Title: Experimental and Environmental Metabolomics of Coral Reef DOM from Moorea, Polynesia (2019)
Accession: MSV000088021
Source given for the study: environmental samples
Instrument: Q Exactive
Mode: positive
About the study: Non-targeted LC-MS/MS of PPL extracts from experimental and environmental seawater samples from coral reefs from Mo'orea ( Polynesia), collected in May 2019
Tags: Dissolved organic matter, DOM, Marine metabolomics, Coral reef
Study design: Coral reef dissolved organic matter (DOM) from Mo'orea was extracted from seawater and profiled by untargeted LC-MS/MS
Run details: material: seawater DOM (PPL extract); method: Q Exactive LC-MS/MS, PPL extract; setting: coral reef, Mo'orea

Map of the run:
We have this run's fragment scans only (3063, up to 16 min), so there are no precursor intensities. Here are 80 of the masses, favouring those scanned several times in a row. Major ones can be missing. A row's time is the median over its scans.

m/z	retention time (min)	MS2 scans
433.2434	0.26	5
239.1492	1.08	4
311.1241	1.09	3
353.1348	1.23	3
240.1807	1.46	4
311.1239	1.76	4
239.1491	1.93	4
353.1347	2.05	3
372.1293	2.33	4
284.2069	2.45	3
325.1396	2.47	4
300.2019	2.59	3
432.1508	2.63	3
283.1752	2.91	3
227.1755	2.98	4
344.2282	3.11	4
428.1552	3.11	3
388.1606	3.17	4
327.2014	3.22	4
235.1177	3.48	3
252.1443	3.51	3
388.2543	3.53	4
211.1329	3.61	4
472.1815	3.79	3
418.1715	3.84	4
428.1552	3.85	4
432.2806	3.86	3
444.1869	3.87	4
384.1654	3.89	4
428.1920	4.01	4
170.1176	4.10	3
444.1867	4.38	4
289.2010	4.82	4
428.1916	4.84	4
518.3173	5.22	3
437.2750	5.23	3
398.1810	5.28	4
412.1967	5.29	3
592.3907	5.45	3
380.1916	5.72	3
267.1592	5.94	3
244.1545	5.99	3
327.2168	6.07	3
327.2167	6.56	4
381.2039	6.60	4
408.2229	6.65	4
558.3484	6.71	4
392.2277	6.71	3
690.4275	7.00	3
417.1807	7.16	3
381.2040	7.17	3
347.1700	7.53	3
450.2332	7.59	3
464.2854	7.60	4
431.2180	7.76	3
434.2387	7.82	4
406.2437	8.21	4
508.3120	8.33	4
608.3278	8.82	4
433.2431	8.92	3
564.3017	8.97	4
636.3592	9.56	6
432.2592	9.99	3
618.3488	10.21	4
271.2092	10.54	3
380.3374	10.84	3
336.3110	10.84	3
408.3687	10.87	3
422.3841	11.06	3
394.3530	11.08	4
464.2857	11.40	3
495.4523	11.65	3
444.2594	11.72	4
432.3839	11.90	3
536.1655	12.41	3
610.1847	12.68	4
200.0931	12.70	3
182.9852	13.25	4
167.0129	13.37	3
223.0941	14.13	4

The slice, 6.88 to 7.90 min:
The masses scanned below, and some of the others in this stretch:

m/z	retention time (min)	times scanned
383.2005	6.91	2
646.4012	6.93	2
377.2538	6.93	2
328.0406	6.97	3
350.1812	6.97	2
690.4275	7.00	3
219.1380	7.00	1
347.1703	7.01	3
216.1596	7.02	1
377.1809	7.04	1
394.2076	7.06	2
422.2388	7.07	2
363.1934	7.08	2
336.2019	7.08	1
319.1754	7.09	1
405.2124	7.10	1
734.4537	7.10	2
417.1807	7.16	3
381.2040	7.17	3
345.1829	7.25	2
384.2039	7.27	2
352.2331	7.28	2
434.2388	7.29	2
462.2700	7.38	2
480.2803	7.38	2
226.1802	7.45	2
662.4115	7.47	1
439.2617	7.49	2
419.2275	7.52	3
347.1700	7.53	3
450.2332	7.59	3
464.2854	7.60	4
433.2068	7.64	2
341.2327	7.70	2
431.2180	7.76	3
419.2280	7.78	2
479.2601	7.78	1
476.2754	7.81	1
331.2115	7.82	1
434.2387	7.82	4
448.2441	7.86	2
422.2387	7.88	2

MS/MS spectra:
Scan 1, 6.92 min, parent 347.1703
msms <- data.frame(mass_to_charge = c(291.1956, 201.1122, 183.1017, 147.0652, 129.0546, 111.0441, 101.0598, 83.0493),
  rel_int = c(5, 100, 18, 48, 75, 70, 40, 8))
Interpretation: Ion formula C16H27O8+; adduct and structure open.
Fragment ions:
- m/z 83.0493 C5H7O+
- m/z 101.0598 C5H9O2+
- m/z 111.0441 C6H7O2+
- m/z 147.0652 C6H11O4+
- m/z 183.1017 C10H15O3+
- m/z 201.1122 C10H17O4+

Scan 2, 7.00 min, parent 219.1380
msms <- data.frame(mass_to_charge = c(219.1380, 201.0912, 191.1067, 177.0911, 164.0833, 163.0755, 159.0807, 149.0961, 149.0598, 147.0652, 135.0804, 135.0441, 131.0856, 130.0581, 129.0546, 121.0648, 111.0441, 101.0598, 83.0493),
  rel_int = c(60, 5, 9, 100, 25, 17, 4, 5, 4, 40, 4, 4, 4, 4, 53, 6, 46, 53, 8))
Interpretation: Ion C14H19O2+, likely [M+H]+ of C14H18O2; structure open.
Fragment ions:
- m/z 83.0493 C5H7O+
- m/z 101.0598 C5H9O2+
- m/z 111.0441 C6H7O2+
- m/z 121.0648 C8H9O+
- m/z 135.0441 C8H7O2+
- m/z 149.0598 C9H9O2+
- m/z 149.0961 C10H13O+
- m/z 159.0807 C11H11O+
- m/z 163.0755 C10H11O2+
- m/z 164.0833 C10H12O2+•
- m/z 177.0911 C11H13O2+
- m/z 191.1067 C12H15O2+
- m/z 219.1380 C14H19O2+ (precursor)

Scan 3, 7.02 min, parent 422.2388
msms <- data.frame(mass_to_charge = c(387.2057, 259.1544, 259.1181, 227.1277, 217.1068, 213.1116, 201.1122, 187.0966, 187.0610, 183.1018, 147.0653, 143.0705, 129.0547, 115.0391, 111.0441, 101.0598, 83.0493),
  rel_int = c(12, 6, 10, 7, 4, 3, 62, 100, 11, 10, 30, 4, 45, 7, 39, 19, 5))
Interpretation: Ion C19H36NO9+, likely [M+NH4]+ of C19H32O9; structure open.
Fragment ions:
- m/z 83.0493 C5H7O+
- m/z 101.0598 C5H9O2+
- m/z 111.0441 C6H7O2+
- m/z 115.0391 C5H7O3+
- m/z 147.0653 C6H11O4+
- m/z 183.1018 C10H15O3+
- m/z 187.0610 C8H11O5+
- m/z 187.0966 C9H15O4+
- m/z 201.1122 C10H17O4+
- m/z 227.1277 C12H19O4+
- m/z 259.1181 C12H19O6+
- m/z 259.1544 C13H23O5+

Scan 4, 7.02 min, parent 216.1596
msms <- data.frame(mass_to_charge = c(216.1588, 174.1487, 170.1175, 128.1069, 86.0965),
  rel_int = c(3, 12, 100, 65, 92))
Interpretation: Ethyl 3-(N-butylacetamido)propionate, CCCCN(CCC(=O)OCC)C(C)=O; C11H21NO3, [M+H]+. No standard was run. Class: Carboxylic acids and derivatives.
Structure candidates for C11H21NO3 [M+H]+, most likely first:
- Ethyl 3-(N-butylacetamido)propionate, CCCCN(CCC(=O)OCC)C(C)=O, p=96%
- none of these, p=4%
Fragment ions:
- m/z 86.0965 C5H12N+
- m/z 128.1069 C7H14NO+ from *CN(CCCC)C(C)=O
- m/z 170.1175 C9H16NO2+
- m/z 174.1487 C9H20NO2+
- m/z 216.1588 C11H22NO3+ (precursor)

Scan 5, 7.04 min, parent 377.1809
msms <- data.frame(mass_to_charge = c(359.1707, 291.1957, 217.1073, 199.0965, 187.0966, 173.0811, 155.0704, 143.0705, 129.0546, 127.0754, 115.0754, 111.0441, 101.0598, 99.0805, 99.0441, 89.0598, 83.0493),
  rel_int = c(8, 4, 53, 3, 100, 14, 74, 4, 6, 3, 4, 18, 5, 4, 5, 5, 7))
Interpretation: Ion formula C17H29O9+; adduct and structure open. Class: Carboxylic acids and derivatives.
Fragment ions:
- m/z 83.0493 C5H7O+
- m/z 89.0598 C4H9O2+
- m/z 99.0441 C5H7O2+
- m/z 101.0598 C5H9O2+
- m/z 111.0441 C6H7O2+
- m/z 155.0704 C8H11O3+
- m/z 173.0811 C8H13O4+
- m/z 187.0966 C9H15O4+
- m/z 217.1073 C10H17O5+
- m/z 359.1707 C17H27O8+

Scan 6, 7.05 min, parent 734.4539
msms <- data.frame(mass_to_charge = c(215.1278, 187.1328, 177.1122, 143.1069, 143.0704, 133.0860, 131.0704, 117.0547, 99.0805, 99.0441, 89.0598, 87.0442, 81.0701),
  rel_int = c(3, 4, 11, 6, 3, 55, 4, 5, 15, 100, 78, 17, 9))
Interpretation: Ion C33H68NO16+, likely [M+NH4]+ of C33H64O16; structure open.
Fragment ions:
- m/z 81.0701 C6H9+
- m/z 87.0442 C4H7O2+
- m/z 89.0598 C4H9O2+
- m/z 99.0441 C5H7O2+
- m/z 99.0805 C6H11O+
- m/z 117.0547 C5H9O3+
- m/z 133.0860 C6H13O3+
- m/z 143.1069 C8H15O2+
- m/z 177.1122 C8H17O4+

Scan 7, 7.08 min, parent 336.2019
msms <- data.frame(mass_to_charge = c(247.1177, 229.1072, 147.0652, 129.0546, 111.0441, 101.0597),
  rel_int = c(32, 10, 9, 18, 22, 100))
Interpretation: Ion formula C15H30NO7+; adduct and structure open.
Fragment ions:
- m/z 101.0597 C5H9O2+
- m/z 111.0441 C6H7O2+
- m/z 147.0652 C6H11O4+
- m/z 247.1177 C11H19O6+

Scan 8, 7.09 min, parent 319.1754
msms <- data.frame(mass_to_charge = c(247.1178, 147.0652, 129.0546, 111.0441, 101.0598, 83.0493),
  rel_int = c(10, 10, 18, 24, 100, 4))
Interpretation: Ion C15H27O7+, likely [M+H]+ of C15H26O7; structure open.
Structure candidates for C15H26O7 [M+H]+, most likely first:
- 5-[6-(4-hydroxybutoxy)-6-oxohexanoyl]oxypentanoic acid, O=C(O)CCCCOC(=O)CCCCC(=O)OCCCCO, p=14%
- none of these, p=86%
Fragment ions:
- m/z 101.0598 C5H9O2+
- m/z 111.0441 C6H7O2+
- m/z 147.0652 C6H11O4+
- m/z 247.1178 C11H19O6+

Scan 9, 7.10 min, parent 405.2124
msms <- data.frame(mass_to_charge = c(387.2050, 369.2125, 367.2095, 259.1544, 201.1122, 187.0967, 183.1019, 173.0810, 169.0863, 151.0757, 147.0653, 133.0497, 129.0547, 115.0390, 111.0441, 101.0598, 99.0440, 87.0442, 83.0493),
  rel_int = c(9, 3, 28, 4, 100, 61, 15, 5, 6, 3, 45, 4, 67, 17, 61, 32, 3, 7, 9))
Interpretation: Comes out with scan 3, and the two masses fit one molecule, C19H32O9, as [M+NH4]+ there and [M+H]+ here. That would make the ion C19H33O9+.
Fragment ions:
- m/z 83.0493 C5H7O+
- m/z 87.0442 C4H7O2+
- m/z 101.0598 C5H9O2+
- m/z 111.0441 C6H7O2+
- m/z 115.0390 C5H7O3+
- m/z 147.0653 C6H11O4+
- m/z 169.0863 C9H13O3+
- m/z 173.0810 C8H13O4+
- m/z 183.1019 C10H15O3+
- m/z 187.0967 C9H15O4+
- m/z 201.1122 C10H17O4+

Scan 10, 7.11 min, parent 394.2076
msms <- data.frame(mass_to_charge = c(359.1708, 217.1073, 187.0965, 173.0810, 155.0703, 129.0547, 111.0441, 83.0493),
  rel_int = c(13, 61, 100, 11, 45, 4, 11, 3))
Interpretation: Ion C17H32NO9+, likely [M+NH4]+ of C17H28O9; structure open. Class: Carboxylic acids and derivatives.
Structure candidates for C17H28O9 [M+NH4]+, most likely first:
- COC(=O)CCCCC(=O)OCCOCCOC(=O)CCCCC(=O)O (in silico), p=14%
- none of these, p=86%
Fragment ions:
- m/z 111.0441 C6H7O2+
- m/z 155.0703 C8H11O3+
- m/z 173.0810 C8H13O4+
- m/z 187.0965 C9H15O4+
- m/z 217.1073 C10H17O5+
- m/z 359.1708 C17H27O8+

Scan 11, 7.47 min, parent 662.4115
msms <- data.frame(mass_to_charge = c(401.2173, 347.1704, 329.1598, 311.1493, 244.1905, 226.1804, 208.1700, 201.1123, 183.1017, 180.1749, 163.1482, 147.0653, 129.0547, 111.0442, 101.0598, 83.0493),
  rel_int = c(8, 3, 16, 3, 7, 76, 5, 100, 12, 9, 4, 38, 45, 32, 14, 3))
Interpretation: Ion formula probably C33H60NO12+.
Fragment ions:
- m/z 101.0598 C5H9O2+
- m/z 111.0442 C6H7O2+
- m/z 147.0653 C6H11O4+
- m/z 180.1749 C12H22N+
- m/z 183.1017 C10H15O3+
- m/z 201.1123 C10H17O4+
- m/z 208.1700 C13H22NO+
- m/z 226.1804 C13H24NO2+
- m/z 244.1905 C13H26NO3+
- m/z 329.1598 C16H25O7+
- m/z 401.2173 C20H33O8+

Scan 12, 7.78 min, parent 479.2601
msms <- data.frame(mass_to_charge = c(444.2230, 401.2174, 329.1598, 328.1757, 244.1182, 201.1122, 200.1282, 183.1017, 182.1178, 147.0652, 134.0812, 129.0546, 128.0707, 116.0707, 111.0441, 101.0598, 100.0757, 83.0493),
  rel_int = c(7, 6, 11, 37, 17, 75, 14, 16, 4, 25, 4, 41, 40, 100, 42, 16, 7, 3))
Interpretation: Ion C21H39N2O10+, likely [M+NH4]+ of C21H35NO10; structure open.
Fragment ions:
- m/z 100.0757 C5H10NO+
- m/z 101.0598 C5H9O2+
- m/z 111.0441 C6H7O2+
- m/z 116.0707 C5H10NO2+
- m/z 128.0707 C6H10NO2+
- m/z 134.0812 C5H12NO3+
- m/z 147.0652 C6H11O4+
- m/z 182.1178 C10H16NO2+
- m/z 183.1017 C10H15O3+
- m/z 200.1282 C10H18NO3+
- m/z 201.1122 C10H17O4+
- m/z 244.1182 C11H18NO5+
- m/z 328.1757 C16H26NO6+
- m/z 329.1598 C16H25O7+
- m/z 401.2174 C20H33O8+
- m/z 444.2230 C21H34NO9+

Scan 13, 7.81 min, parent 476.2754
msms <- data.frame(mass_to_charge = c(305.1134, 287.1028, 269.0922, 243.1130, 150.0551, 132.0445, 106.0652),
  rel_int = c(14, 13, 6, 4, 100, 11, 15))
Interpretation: Formula candidates: C25H38N3O6+ 0.62. The first would be C25H37N3O6 as [M+H]+. Assuming C25H38N3O6+: peaks explained: 305.1134 C15H17N2O5+, 287.1028 C15H15N2O4+, 150.0551 C8H8NO2+, 132.0445 C8H6NO+, 106.0652 C7H8N+. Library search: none.

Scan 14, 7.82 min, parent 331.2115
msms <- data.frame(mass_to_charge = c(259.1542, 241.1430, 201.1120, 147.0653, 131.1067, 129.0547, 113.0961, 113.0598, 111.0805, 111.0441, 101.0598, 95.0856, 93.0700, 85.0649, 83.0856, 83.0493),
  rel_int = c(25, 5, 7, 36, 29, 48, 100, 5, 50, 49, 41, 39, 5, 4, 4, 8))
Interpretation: Ion C17H31O6+, likely [M+H]+ of C17H30O6; structure open.
Fragment ions:
- m/z 83.0493 C5H7O+
- m/z 83.0856 C6H11+
- m/z 85.0649 C5H9O+
- m/z 93.0700 C7H9+
- m/z 95.0856 C7H11+
- m/z 101.0598 C5H9O2+
- m/z 111.0441 C6H7O2+
- m/z 111.0805 C7H11O+
- m/z 113.0598 C6H9O2+
- m/z 113.0961 C7H13O+
- m/z 131.1067 C7H15O2+
- m/z 147.0653 C6H11O4+
- m/z 201.1120 C10H17O4+
- m/z 241.1430 C13H21O4+
- m/z 259.1542 C13H23O5+

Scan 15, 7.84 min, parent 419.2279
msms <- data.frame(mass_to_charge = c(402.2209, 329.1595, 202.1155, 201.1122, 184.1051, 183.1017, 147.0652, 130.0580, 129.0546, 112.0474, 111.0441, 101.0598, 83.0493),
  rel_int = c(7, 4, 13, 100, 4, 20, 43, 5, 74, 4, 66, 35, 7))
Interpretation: [M+H]+ of C20H34O9. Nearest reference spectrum (AA-BD)2 linear, O=C(O)CCCCC(=O)OCCCCOC(=O)CCCCC(=O)OCCCCO; the fit is partial, so an isomer is as likely.
Fragment ions:
- m/z 83.0493 C5H7O+
- m/z 101.0598 C5H9O2+
- m/z 111.0441 C6H7O2+
- m/z 147.0652 C6H11O4+
- m/z 183.1017 C10H15O3+
- m/z 201.1122 C10H17O4+
- m/z 329.1595 C16H25O7+

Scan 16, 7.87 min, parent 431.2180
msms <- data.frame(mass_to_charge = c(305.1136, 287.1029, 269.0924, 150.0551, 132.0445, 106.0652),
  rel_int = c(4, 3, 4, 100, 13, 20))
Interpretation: Ion C23H31N2O6+, likely [M+H]+ of C23H30N2O6; structure open. Class: Benzene and substituted derivatives.
Structure candidates for C23H30N2O6 [M+H]+, most likely first:
- O=C(Nc1ccc(Cc2ccc(NC(=O)OCCCCO)cc2)cc1)OCCCCO, p=11%
- CC(C)(CO)OC(=O)Nc1ccc(Cc2ccc(NC(=O)OC(C)(C)CO)cc2)cc1 (in silico), p=3%
- none of these, p=86%
Fragment ions:
- m/z 106.0652 C7H8N+
- m/z 132.0445 C8H6NO+
- m/z 150.0551 C8H8NO2+
- m/z 269.0924 C15H13N2O3+

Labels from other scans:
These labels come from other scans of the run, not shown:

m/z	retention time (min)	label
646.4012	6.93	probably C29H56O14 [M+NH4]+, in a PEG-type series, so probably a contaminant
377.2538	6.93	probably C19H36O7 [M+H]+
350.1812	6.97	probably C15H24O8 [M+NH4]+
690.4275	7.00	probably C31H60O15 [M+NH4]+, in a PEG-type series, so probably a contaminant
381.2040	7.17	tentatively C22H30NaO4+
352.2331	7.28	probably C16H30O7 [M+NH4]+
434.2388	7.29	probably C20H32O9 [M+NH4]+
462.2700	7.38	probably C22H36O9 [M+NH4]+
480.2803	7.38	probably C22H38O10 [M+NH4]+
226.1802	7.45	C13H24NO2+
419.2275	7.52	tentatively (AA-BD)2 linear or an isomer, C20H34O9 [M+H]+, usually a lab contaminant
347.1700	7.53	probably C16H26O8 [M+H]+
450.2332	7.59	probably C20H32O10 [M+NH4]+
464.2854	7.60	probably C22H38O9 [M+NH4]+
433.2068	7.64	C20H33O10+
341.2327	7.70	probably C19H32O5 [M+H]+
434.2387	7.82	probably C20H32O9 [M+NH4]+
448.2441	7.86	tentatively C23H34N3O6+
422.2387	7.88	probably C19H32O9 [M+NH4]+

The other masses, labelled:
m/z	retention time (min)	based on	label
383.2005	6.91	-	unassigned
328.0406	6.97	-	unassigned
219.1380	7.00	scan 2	probably C14H18O2 [M+H]+
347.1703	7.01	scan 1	C16H27O8+
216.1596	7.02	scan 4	Ethyl 3-(N-butylacetamido)propionate, C11H21NO3 [M+H]+
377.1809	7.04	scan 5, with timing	probably [M+H]+ of the molecule that gives 394.2076 (C17H28O9)
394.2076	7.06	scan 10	probably C17H28O9 [M+NH4]+
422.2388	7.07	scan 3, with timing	probably [M+NH4]+ of the molecule that gives 405.2124 (C19H32O9)
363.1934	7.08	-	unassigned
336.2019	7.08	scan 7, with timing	probably [M+NH4]+ of the molecule that gives 319.1754 (C15H26O7)
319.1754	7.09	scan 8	probably C15H26O7 [M+H]+
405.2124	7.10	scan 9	probably C19H32O9 [M+H]+
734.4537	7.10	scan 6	probably C33H64O16 [M+NH4]+, in a PEG-type series, so probably a contaminant
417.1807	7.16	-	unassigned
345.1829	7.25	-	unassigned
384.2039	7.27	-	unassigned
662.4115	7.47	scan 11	tentatively C33H60NO12+
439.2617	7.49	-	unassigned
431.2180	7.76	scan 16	probably C23H30N2O6 [M+H]+
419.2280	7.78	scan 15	tentatively (AA-BD)2 linear or an isomer, C20H34O9 [M+H]+, usually a lab contaminant
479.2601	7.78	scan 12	probably C21H35NO10 [M+NH4]+
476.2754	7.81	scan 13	unassigned
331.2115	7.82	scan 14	probably C17H30O6 [M+H]+

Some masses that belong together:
- At 7.06 min, 2 masses probably come from one molecule, C17H28O9: 394.2076 [M+NH4]+ and 377.1809 [M+H]+.
- At 7.09 min, 2 masses probably come from one molecule, C15H26O7: 319.1754 [M+H]+ and 336.2019 [M+NH4]+.
- At 7.10 min, 2 masses probably come from one molecule, C19H32O9: 405.2124 [M+H]+ and 422.2388 [M+NH4]+.